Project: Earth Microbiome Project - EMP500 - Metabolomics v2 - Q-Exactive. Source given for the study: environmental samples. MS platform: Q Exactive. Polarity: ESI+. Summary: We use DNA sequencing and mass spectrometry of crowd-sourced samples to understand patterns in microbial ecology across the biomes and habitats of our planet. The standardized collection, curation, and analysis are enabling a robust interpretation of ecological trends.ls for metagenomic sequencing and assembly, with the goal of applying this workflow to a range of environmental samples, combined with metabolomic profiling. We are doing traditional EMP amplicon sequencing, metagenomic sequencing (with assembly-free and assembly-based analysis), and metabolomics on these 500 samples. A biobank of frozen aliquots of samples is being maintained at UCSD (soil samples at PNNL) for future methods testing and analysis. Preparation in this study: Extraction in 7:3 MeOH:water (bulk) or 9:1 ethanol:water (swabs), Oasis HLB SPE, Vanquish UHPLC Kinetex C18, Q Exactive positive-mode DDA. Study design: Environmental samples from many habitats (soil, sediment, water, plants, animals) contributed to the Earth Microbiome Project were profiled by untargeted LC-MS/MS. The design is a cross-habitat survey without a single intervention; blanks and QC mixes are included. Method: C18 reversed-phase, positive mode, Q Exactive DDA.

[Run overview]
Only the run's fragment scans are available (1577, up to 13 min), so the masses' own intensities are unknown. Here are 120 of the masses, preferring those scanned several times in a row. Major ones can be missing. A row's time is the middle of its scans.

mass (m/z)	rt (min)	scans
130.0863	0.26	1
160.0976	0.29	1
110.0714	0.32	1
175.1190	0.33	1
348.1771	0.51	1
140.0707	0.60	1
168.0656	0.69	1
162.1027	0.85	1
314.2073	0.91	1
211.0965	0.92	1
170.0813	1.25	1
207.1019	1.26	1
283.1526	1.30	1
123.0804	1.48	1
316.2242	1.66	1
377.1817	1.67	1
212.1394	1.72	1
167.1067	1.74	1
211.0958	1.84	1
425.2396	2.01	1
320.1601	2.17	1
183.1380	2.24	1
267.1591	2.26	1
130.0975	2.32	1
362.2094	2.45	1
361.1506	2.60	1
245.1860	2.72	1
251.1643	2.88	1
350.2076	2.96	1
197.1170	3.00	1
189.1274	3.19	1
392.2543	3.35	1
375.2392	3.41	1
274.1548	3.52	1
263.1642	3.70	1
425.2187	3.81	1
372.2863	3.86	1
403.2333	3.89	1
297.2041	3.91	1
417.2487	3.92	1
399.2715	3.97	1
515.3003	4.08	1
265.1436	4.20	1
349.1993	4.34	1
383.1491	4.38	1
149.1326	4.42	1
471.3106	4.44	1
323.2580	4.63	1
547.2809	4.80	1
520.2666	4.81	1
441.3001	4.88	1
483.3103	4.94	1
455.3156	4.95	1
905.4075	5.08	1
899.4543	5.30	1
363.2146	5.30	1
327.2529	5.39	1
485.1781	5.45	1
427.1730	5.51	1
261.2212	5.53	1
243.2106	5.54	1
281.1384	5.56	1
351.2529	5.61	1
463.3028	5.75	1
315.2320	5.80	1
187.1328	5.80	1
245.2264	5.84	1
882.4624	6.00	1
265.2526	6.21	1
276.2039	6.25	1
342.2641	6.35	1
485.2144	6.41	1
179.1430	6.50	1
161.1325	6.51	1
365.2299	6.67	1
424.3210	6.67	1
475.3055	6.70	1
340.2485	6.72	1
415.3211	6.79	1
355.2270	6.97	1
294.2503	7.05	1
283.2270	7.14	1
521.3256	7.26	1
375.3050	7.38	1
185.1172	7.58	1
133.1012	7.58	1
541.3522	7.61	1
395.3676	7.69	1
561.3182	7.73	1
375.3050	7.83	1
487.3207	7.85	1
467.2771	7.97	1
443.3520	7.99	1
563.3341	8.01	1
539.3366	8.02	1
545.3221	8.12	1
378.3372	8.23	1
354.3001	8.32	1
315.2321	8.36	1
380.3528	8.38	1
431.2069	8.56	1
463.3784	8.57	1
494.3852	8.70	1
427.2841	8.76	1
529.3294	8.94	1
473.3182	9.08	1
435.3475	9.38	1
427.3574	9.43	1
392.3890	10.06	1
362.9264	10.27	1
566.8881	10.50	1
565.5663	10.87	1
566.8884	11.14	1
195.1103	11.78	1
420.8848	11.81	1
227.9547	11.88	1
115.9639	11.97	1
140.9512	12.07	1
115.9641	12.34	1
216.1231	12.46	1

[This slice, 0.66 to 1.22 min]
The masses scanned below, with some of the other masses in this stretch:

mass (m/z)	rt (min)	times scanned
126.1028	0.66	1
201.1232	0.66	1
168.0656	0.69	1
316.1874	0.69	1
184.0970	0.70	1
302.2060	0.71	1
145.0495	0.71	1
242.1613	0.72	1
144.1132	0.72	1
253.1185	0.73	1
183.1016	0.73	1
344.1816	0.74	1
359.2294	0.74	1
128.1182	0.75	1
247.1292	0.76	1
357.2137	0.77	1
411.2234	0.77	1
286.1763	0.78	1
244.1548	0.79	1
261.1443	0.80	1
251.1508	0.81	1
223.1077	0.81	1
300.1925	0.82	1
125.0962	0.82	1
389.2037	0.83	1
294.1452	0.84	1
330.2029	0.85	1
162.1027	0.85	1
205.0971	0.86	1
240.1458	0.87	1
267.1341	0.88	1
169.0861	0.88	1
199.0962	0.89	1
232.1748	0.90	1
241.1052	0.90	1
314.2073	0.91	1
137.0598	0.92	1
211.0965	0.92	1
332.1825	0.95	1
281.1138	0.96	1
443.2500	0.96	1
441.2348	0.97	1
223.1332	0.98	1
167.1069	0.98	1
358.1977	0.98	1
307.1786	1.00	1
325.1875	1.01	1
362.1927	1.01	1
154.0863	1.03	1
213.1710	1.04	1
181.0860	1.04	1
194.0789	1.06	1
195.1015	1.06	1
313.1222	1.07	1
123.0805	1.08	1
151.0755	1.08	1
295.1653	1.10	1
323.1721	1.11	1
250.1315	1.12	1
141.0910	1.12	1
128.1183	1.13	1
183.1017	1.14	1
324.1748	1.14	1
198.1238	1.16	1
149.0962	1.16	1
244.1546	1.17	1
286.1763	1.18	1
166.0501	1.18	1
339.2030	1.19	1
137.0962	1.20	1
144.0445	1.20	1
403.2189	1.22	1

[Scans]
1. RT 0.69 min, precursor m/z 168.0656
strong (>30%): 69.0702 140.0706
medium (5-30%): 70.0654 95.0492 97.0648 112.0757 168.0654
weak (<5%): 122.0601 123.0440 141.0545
Ion formula C8H10NO3+; adduct and structure open.
Peaks: 69.0702 C5H9+ loss of C3HNO3; 70.0654 C4H8N+ loss of C4H2O3; 95.0492 C6H7O+ loss of C2H3NO2; 97.0648 C6H9O+ loss of C2HNO2; 112.0757 C6H10NO+ loss of C2O2; 123.0440 C7H7O2+ loss of CH3NO; 140.0706 C7H10NO2+ loss of CO; 141.0545 C7H9O3+ loss of HCN; 168.0654 C8H10NO3+ precursor

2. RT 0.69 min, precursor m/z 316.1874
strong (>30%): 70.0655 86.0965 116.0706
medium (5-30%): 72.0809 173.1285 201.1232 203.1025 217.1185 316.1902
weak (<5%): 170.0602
Ion C14H26N3O5+, likely [M+H]+ of C14H25N3O5; structure open.
Peaks: 70.0655 C4H8N+; 72.0809 C4H10N+; 86.0965 C5H12N+; 116.0706 C5H10NO2+; 173.1285 C8H17N2O2+; 201.1232 C9H17N2O3+; 203.1025 C8H15N2O4+; 217.1185 C9H17N2O4+ loss of C5H9NO; 316.1902 C14H26N3O5+ precursor

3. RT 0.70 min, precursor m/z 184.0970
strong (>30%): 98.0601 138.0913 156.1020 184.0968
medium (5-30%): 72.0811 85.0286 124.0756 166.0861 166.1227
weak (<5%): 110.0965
Ion formula C9H14NO3+; adduct and structure open.
Peaks: 72.0811 C4H10N+; 85.0286 C4H5O2+ loss of C5H9NO; 98.0601 C5H8NO+ loss of C4H6O2; 110.0965 C7H12N+ loss of C2H2O3; 124.0756 C7H10NO+ loss of C2H4O2; 138.0913 C8H12NO+ loss of CH2O2; 156.1020 C8H14NO2+ loss of CO; 166.0861 C9H12NO2+ loss of H2O; 184.0968 C9H14NO3+ precursor

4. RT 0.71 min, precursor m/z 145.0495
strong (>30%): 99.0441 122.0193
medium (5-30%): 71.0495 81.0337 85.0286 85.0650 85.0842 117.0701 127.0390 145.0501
Ion formula C6H9O4+; adduct and structure open.
Peaks: 71.0495 C4H7O+ loss of C2H2O3; 81.0337 C5H5O+ loss of CH2O2 + H2O; 85.0286 C4H5O2+ loss of C2H4O2; 99.0441 C5H7O2+ loss of CH2O2; 127.0390 C6H7O3+ loss of H2O; 145.0501 C6H9O4+ precursor

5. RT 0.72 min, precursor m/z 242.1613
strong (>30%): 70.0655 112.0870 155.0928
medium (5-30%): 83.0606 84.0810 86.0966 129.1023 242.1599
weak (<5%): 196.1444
Tentative composition C10H20N5O2+. This ion alone may not settle the call.
Peaks: 70.0655 C4H8N+; 83.0606 C4H7N2+; 84.0810 C5H10N+; 86.0966 C5H12N+; 112.0870 C5H10N3+; 129.1023 C6H13N2O+; 155.0928 C6H11N4O+ loss of C4H9NO; 242.1599 C10H20N5O2+ precursor

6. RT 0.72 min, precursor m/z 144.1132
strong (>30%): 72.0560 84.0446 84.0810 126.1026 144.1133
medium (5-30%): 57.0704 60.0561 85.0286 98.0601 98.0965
Ion formula C6H14N3O+; adduct and structure open.
Peaks: 57.0704 C4H9+ loss of C2H5N3O; 84.0446 C4H6NO+ loss of C2H8N2; 84.0810 C5H10N+ loss of CH4N2O; 98.0601 C5H8NO+ loss of CH6N2; 126.1026 C6H12N3+ loss of H2O; 144.1133 C6H14N3O+ precursor

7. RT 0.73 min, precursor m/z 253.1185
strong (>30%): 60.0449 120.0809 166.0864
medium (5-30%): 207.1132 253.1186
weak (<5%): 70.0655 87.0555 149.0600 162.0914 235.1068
[M+H]+ of C12H16N2O4. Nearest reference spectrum Ser-phe, C(Cc1ccccc1)(NC(=O)C(N)CO)C(=O)O; the fit is partial, so an isomer is as likely.
Peaks: 60.0449 C2H6NO+; 70.0655 C4H8N+; 87.0555 C3H7N2O+; 120.0809 C8H10N+; 149.0600 C9H9O2+; 162.0914 C10H12NO+ loss of C2H5NO3; 166.0864 C9H12NO2+ loss of C3H5NO2; 207.1132 C11H15N2O2+ loss of CH2O2; 235.1068 C12H15N2O3+ loss of H2O; 253.1186 C12H17N2O4+ precursor

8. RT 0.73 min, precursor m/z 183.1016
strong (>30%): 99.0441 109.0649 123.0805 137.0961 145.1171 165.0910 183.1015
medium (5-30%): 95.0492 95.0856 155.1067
Neutral losses: H2O to 165.0910, CO to 155.1067, CH2O2 to 137.0961, C2H4O2 to 123.0805. By mass alone: 165.0910 C10H13O2+, 155.1067 C9H15O2+, 137.0961 C9H13O+, 123.0805 C8H11O+, 109.0649 C7H9O+, 99.0441 C5H7O2+, 95.0856 C7H11+, 95.0492 C6H7O+. No formula scored well. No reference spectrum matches.

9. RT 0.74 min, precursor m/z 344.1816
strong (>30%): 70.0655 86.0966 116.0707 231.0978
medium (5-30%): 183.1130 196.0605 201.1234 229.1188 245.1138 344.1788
Ion C15H26N3O6+, likely [M+H]+ of C15H25N3O6; structure open. Likely class: Polypeptides.
Chance of each structure for C15H25N3O6 [M+H]+: Ile-Asp-Pro, CCC(C)C(N)C(=O)NC(CC(=O)O)C(=O)N1CCCC1C(=O)O: 0.49; Leu-Asp-Pro, CC(C)CC(N)C(=O)NC(CC(=O)O)C(=O)N1CCCC1C(=O)O: 0.11; none of these: 0.40
Peaks: 70.0655 C4H8N+; 86.0966 C5H12N+; 116.0707 C5H10NO2+; 183.1130 C9H15N2O2+; 196.0605 C9H10NO4+; 201.1234 C9H17N2O3+; 229.1188 C10H17N2O4+; 231.0978 C9H15N2O5+; 245.1138 C10H17N2O5+ loss of C5H9NO; 344.1788 C15H26N3O6+ precursor

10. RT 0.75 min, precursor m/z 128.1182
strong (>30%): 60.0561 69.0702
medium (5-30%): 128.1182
Ion C6H14N3+, likely [M+H]+ of C6H13N3; structure open.
Chance of each structure for C6H13N3 [M+H]+: Galegine, CC(C)=CCNC(=N)N: 0.14; none of these: 0.86
Peaks: 69.0702 C5H9+ loss of CH5N3; 128.1182 C6H14N3+ precursor

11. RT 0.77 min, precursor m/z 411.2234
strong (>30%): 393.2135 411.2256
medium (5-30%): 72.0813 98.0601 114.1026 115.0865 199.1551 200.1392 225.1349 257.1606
Tentative composition C19H31N4O6+. This ion alone may not settle the call.
Peaks: 72.0813 C4H10N+; 98.0601 C5H8NO+; 114.1026 C5H12N3+; 115.0865 C5H11N2O+; 199.1551 C9H19N4O+; 200.1392 C9H18N3O2+; 225.1349 C10H17N4O2+; 257.1606 C11H21N4O3+; 393.2135 C19H29N4O5+ loss of H2O; 411.2256 C19H31N4O6+ precursor

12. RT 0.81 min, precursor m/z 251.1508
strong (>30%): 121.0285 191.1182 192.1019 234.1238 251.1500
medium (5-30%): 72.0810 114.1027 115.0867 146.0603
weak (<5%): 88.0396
Ion formula C12H19N4O2+; adduct and structure open.
Peaks: 72.0810 C4H10N+; 88.0396 C3H6NO2+; 114.1027 C5H12N3+; 115.0867 C5H11N2O+; 121.0285 C7H5O2+; 146.0603 C9H8NO+; 191.1182 C11H15N2O+ loss of CH4N2O; 192.1019 C11H14NO2+ loss of CH5N3; 234.1238 C12H16N3O2+ loss of NH3; 251.1500 C12H19N4O2+ precursor

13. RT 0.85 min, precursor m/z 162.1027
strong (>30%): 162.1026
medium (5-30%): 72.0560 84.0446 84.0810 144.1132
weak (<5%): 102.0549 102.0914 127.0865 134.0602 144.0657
Tentative composition C9H12N3+. This ion alone may not settle the call.

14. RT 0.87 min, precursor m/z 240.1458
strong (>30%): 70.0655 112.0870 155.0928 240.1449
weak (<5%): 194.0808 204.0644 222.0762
Formula candidates: C10H18N5O2+, score 0.69. The first would be C10H17N5O2 as [M+H]+. Assuming C10H18N5O2+: assigned product ions: 155.0928 C6H11N4O+, 112.0870 C5H10N3+, 70.0655 C4H8N+. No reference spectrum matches.

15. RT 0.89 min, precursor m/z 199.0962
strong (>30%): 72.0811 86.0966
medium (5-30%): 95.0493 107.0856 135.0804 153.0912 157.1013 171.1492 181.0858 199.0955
Neutral losses: H2O to 181.0858, CH2O2 to 153.0912, CH2O2 + H2O to 135.0804. By mass alone: 153.0912 C9H13O2+, 135.0804 C9H11O+, 107.0856 C8H11+, 95.0493 C6H7O+. No formula scored well. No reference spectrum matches.

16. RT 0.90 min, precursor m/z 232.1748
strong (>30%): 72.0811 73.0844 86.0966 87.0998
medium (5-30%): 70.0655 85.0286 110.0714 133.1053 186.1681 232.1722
By mass alone: 86.0966 C5H12N+, 72.0811 C4H10N+, 70.0655 C4H8N+. No formula scored well. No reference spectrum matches.

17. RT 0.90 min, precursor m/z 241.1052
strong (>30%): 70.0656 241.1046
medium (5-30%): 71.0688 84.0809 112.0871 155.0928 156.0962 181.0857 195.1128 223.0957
Neutral losses: H2O to 223.0957. By mass alone: 155.0928 C6H11N4O+, 112.0871 C5H10N3+, 84.0809 C5H10N+, 70.0656 C4H8N+. No formula scored well. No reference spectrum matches.

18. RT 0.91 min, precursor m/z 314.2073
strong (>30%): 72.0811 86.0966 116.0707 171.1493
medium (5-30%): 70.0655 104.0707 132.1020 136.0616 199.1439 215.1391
[M+H]+ of C15H27N3O4; a weak lead is Val-Val-Pro, CC(C)C(N)C(=O)NC(C(=O)N1CCCC1C(=O)O)C(C)C or something close to it.
Peaks: 70.0655 C4H8N+; 72.0811 C4H10N+; 86.0966 C5H12N+; 104.0707 C4H10NO2+; 116.0707 C5H10NO2+; 132.1020 C6H14NO2+; 171.1493 C9H19N2O+; 199.1439 C10H19N2O2+; 215.1391 C10H19N2O3+ loss of C5H9NO

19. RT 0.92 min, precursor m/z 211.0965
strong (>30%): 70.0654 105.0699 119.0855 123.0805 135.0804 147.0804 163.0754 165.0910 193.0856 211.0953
Neutral losses: H2O to 193.0856, CH2O2 to 165.0910, CH2O2 + H2O to 147.0804. By mass alone: 165.0910 C10H13O2+, 135.0804 C9H11O+, 123.0805 C8H11O+, 119.0855 C9H11+, 105.0699 C8H9+, 70.0654 C4H8N+. No formula scored well. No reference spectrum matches.

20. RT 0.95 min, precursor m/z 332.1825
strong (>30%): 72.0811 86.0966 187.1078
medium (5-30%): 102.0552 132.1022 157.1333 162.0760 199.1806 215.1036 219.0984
Ion C14H26N3O6+, likely [M+H]+ of C14H25N3O6; structure open.
Chance of each structure for C14H25N3O6 [M+H]+: Asp-Val-Val, CC(C)C(NC(=O)C(NC(=O)C(N)CC(=O)O)C(C)C)C(=O)O: 0.14; none of these: 0.86
Peaks: 72.0811 C4H10N+; 86.0966 C5H12N+; 102.0552 C4H8NO2+; 132.1022 C6H14NO2+; 157.1333 C8H17N2O+; 162.0760 C6H12NO4+; 187.1078 C8H15N2O3+; 199.1806 C11H23N2O+; 215.1036 C9H15N2O4+; 219.0984 C8H15N2O5+

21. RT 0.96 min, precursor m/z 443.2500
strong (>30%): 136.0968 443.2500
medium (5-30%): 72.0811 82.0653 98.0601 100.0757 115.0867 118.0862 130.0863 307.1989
Tentative composition C20H35N4O7+. This ion alone may not settle the call.
Peaks: 72.0811 C4H10N+; 82.0653 C5H8N+; 98.0601 C5H8NO+; 100.0757 C5H10NO+; 115.0867 C5H11N2O+; 118.0862 C5H12NO2+; 130.0863 C6H12NO2+; 136.0968 C5H14NO3+; 443.2500 C20H35N4O7+ precursor

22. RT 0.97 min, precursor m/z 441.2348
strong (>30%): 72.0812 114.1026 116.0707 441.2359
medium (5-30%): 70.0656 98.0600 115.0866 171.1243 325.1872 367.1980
Tentative composition C20H33N4O7+. This ion alone may not settle the call.
Peaks: 70.0656 C4H8N+; 72.0812 C4H10N+; 98.0600 C5H8NO+; 114.1026 C5H12N3+; 115.0866 C5H11N2O+; 116.0707 C5H10NO2+; 171.1243 C7H15N4O+; 325.1872 C15H25N4O4+; 367.1980 C17H27N4O5+ loss of C3H6O2; 441.2359 C20H33N4O7+ precursor

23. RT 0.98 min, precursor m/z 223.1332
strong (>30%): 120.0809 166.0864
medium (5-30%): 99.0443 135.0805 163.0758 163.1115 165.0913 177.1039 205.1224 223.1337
Neutral losses: H2O to 205.1224. By mass alone: 166.0864 C9H12NO2+, 165.0913 C10H13O2+, 163.1115 C11H15O+, 135.0805 C9H11O+, 99.0443 C5H7O2+. No formula scored well. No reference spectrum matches.

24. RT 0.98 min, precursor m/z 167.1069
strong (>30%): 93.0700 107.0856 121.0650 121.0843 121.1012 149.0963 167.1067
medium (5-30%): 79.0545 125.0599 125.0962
Ion C10H15O2+, likely [M+H]+ of C10H14O2; structure open.
Peaks: 79.0545 C6H7+ loss of C4H8O2; 93.0700 C7H9+ loss of C3H6O2; 107.0856 C8H11+ loss of C2H4O2; 121.0650 C8H9O+ loss of C2H6O; 125.0599 C7H9O2+ loss of C3H6; 125.0962 C8H13O+ loss of C2H2O; 149.0963 C10H13O+ loss of H2O; 167.1067 C10H15O2+ precursor

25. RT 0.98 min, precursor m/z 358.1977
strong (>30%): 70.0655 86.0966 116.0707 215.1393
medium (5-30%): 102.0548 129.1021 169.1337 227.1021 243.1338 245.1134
[M+H]+ of C16H27N3O6; a weak lead is Ile-Glu-Pro, CCC(C)C(N)C(=O)NC(CCC(=O)O)C(=O)N1CCCC1C(=O)O or something close to it.
Chance of each structure for C16H27N3O6 [M+H]+: Ile-Glu-Pro, CCC(C)C(N)C(=O)NC(CCC(=O)O)C(=O)N1CCCC1C(=O)O: 0.26; Leu-Glu-Pro, CC(C)CC(N)C(=O)NC(CCC(=O)O)C(=O)N1CCCC1C(=O)O: 0.08; none of these: 0.66
Peaks: 70.0655 C4H8N+; 86.0966 C5H12N+; 102.0548 C4H8NO2+; 116.0707 C5H10NO2+; 129.1021 C6H13N2O+; 169.1337 C9H17N2O+; 215.1393 C10H19N2O3+; 227.1021 C10H15N2O4+; 243.1338 C11H19N2O4+; 245.1134 C10H17N2O5+

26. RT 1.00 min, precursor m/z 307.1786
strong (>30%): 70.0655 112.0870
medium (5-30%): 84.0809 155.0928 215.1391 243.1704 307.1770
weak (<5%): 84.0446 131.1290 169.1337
By mass alone: 112.0870 C5H10N3+, 84.0809 C5H10N+, 70.0655 C4H8N+. No formula scored well. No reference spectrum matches.

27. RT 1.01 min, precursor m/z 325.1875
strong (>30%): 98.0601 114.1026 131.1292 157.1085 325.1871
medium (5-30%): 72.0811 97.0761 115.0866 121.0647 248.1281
Ion C15H25N4O4+, likely [M+H]+ of C15H24N4O4; structure open.
Chance of each structure for C15H24N4O4 [M+H]+: COc1ccc(C(O)C(O)C(=O)NCCCCNC(=N)N)cc1 (in silico): 0.22; none of these: 0.78
Peaks: 72.0811 C4H10N+; 97.0761 C5H9N2+; 98.0601 C5H8NO+; 114.1026 C5H12N3+; 115.0866 C5H11N2O+; 121.0647 C8H9O+; 131.1292 C5H15N4+; 157.1085 C6H13N4O+; 248.1281 C14H18NO3+ loss of CH7N3O; 325.1871 C15H25N4O4+ precursor

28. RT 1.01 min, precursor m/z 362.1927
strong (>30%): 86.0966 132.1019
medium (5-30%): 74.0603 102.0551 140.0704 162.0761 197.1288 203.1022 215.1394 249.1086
[M+H]+ of C15H27N3O7; a weak lead is Glu-Thr-Ile, CCC(C)C(NC(=O)C(NC(=O)C(N)CCC(=O)O)C(C)O)C(=O)O or something close to it.
Peaks: 74.0603 C3H8NO+; 86.0966 C5H12N+; 102.0551 C4H8NO2+; 132.1019 C6H14NO2+; 140.0704 C7H10NO2+; 162.0761 C6H12NO4+; 197.1288 C10H17N2O2+; 203.1022 C8H15N2O4+; 215.1394 C10H19N2O3+; 249.1086 C9H17N2O6+

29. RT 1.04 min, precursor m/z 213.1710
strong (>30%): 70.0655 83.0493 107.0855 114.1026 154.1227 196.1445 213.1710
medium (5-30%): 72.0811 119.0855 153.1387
Ion C10H21N4O+, likely [M+H]+ of C10H20N4O; structure open.
Peaks: 70.0655 C4H8N+; 72.0811 C4H10N+; 83.0493 C5H7O+; 107.0855 C8H11+; 114.1026 C5H12N3+ loss of C5H9NO; 153.1387 C9H17N2+ loss of CH4N2O; 154.1227 C9H16NO+ loss of CH5N3; 196.1445 C10H18N3O+ loss of NH3; 213.1710 C10H21N4O+ precursor

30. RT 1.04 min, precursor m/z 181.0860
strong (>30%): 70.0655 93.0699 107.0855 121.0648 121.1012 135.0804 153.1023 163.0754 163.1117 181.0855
Neutral losses: H2O to 163.0754, CH2O2 to 135.0804, C2H4O2 to 121.0648, C2H2O3 to 107.0855. By mass alone: 135.0804 C9H11O+, 121.0648 C8H9O+, 107.0855 C8H11+, 93.0699 C7H9+, 70.0655 C4H8N+. No formula scored well. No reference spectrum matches.

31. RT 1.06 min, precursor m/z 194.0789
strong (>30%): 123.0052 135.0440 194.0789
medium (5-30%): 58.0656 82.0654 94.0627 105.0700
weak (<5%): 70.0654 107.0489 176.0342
Tentative composition C8H13NNaO3+. This ion alone may not settle the call.
Peaks: 58.0656 C3H8N+; 82.0654 C5H8N+; 94.0627 C4H9NNa+; 105.0700 C8H9+; 107.0489 C7H7O+; 123.0052 C4H4NaO3+ loss of C4H9N; 135.0440 C8H7O2+; 194.0789 C8H13NNaO3+ precursor

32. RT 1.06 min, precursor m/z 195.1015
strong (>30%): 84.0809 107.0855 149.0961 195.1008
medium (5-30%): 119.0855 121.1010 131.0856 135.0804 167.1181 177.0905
Neutral losses: H2O to 177.0905, CH2O2 to 149.0961, C2H4O2 to 135.0804, CH2O2 + H2O to 131.0856. By mass alone: 149.0961 C10H13O+, 135.0804 C9H11O+, 131.0856 C10H11+, 119.0855 C9H11+, 107.0855 C8H11+, 84.0809 C5H10N+. No formula scored well. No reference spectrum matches.

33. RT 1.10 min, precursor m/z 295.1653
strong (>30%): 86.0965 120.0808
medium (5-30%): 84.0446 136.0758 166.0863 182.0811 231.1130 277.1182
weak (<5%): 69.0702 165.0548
[M+H]+ of C15H22N2O4; a weak lead is H-Leu-Tyr-OH, CC(C)CC(N)C(=O)NC(Cc1ccc(O)cc1)C(=O)O or something close to it.
Peaks: 69.0702 C5H9+; 84.0446 C4H6NO+; 86.0965 C5H12N+; 120.0808 C8H10N+; 136.0758 C8H10NO+; 165.0548 C9H9O3+; 166.0863 C9H12NO2+; 182.0811 C9H12NO3+; 231.1130 C13H15N2O2+

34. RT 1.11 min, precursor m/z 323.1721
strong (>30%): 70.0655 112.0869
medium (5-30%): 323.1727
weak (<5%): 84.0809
Ion C15H23N4O4+, likely [M+H]+ of C15H22N4O4; structure open.
Peaks: 70.0655 C4H8N+; 112.0869 C5H10N3+; 323.1727 C15H23N4O4+ precursor

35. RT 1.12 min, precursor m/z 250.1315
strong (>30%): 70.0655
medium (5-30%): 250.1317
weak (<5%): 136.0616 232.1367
Tentative composition C11H21KN3O+. This ion alone may not settle the call.
Peaks: 70.0655 C4H8N+; 250.1317 C11H21KN3O+ precursor

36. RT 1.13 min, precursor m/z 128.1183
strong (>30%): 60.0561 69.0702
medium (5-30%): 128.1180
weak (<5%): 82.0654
Ion C6H14N3+, likely [M+H]+ of C6H13N3; structure open. Likely class: Organonitrogen compounds.
Chance of each structure for C6H13N3 [M+H]+: Galegine, CC(C)=CCNC(=N)N: 0.14; none of these: 0.86
Peaks: 69.0702 C5H9+ loss of CH5N3; 82.0654 C5H8N+ loss of CH6N2; 128.1180 C6H14N3+ precursor

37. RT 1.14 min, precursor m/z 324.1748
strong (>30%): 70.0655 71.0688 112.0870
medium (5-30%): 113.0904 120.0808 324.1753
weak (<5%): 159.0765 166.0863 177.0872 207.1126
Ion C15H23N4O4+, likely [M+H]+ of C15H22N4O4; structure open. The selected precursor is its M+1 isotope peak.

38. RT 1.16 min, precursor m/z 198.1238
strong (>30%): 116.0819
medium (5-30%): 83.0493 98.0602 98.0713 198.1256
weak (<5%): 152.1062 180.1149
Ion formula C9H16N3O2+; adduct and structure open.
Peaks: 83.0493 C5H7O+; 98.0602 C5H8NO+; 98.0713 C4H8N3+; 116.0819 C4H10N3O+ loss of C5H6O; 198.1256 C9H16N3O2+ precursor

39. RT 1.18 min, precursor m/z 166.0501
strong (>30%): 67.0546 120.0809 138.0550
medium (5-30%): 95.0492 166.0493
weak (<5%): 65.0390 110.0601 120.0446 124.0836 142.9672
Ion formula C8H8NO3+; adduct and structure open.
Peaks: 67.0546 C5H7+ loss of C3HNO3; 95.0492 C6H7O+ loss of C2HNO2; 138.0550 C7H8NO2+ loss of CO; 166.0493 C8H8NO3+ precursor

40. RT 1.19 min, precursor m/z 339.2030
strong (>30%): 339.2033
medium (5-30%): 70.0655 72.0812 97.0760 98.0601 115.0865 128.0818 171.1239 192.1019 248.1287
Tentative composition C16H27N4O4+.
Peaks: 70.0655 C4H8N+; 72.0812 C4H10N+; 97.0760 C5H9N2+; 98.0601 C5H8NO+; 115.0865 C5H11N2O+; 128.0818 C5H10N3O+; 171.1239 C7H15N4O+; 192.1019 C11H14NO2+; 248.1287 C14H18NO3+ loss of C2H9N3O; 339.2033 C16H27N4O4+ precursor

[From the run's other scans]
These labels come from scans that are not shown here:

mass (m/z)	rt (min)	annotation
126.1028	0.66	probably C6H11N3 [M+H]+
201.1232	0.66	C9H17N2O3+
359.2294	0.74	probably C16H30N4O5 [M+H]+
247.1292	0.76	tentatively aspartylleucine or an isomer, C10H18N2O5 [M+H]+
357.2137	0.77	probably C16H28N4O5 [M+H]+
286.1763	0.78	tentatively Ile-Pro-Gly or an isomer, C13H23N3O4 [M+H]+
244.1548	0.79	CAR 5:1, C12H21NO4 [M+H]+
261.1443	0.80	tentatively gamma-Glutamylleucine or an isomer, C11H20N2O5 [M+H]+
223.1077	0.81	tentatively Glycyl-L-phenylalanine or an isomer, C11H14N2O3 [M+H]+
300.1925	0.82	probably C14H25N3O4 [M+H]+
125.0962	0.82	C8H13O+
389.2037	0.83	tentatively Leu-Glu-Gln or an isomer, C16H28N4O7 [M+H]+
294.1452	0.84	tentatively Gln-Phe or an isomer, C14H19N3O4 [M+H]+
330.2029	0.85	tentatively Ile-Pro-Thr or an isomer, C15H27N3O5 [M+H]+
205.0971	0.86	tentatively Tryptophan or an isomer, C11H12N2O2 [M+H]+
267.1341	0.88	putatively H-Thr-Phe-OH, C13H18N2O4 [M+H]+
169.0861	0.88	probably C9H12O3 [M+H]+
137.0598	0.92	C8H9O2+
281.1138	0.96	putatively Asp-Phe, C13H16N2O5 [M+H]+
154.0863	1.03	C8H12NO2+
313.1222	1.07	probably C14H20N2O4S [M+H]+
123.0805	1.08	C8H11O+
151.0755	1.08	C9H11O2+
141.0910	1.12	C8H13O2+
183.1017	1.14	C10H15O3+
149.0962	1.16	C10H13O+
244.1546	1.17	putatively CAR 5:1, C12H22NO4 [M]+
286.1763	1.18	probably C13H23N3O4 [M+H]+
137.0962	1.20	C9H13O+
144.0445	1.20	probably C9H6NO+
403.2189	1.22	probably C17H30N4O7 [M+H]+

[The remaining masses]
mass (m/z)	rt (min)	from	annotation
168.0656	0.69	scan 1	C8H10NO3+
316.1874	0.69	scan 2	probably C14H25N3O5 [M+H]+
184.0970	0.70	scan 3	C9H14NO3+
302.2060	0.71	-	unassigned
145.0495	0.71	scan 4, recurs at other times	C6H9O4+ (perhaps background, or a peak's tail)
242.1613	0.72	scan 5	tentatively C10H20N5O2+
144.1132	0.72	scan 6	C6H14N3O+
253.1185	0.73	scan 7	tentatively Ser-phe or an isomer, C12H16N2O4 [M+H]+
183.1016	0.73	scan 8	unassigned
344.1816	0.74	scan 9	probably C15H25N3O6 [M+H]+
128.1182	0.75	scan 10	probably C6H13N3 [M+H]+
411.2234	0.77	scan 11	tentatively C19H31N4O6+
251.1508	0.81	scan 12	C12H19N4O2+
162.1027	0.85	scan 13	tentatively C9H12N3+
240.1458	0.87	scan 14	unassigned
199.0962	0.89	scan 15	unassigned
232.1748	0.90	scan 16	unassigned
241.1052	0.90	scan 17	unassigned
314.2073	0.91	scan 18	tentatively Val-Val-Pro or an isomer, C15H27N3O4 [M+H]+
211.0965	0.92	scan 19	unassigned
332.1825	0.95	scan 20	probably C14H25N3O6 [M+H]+
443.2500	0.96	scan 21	tentatively C20H35N4O7+
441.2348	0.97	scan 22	tentatively C20H33N4O7+
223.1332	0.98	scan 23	unassigned
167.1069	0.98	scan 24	probably C10H14O2 [M+H]+
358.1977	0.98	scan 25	tentatively Ile-Glu-Pro or an isomer, C16H27N3O6 [M+H]+
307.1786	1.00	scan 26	unassigned
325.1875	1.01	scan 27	probably C15H24N4O4 [M+H]+
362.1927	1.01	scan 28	tentatively Glu-Thr-Ile or an isomer, C15H27N3O7 [M+H]+
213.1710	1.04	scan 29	probably C10H20N4O [M+H]+
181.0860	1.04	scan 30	unassigned
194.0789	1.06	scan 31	tentatively C8H13NNaO3+
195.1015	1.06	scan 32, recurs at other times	unassigned (perhaps background, or a peak's tail)
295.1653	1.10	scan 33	tentatively H-Leu-Tyr-OH or an isomer, C15H22N2O4 [M+H]+
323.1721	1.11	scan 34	probably C15H22N4O4 [M+H]+
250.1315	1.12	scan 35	tentatively C11H21KN3O+
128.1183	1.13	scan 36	probably C6H13N3 [M+H]+
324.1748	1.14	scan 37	perhaps an isotope peak of C15H23N4O4+
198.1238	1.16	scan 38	C9H16N3O2+
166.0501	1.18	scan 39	C8H8NO3+
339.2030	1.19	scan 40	tentatively C16H27N4O4+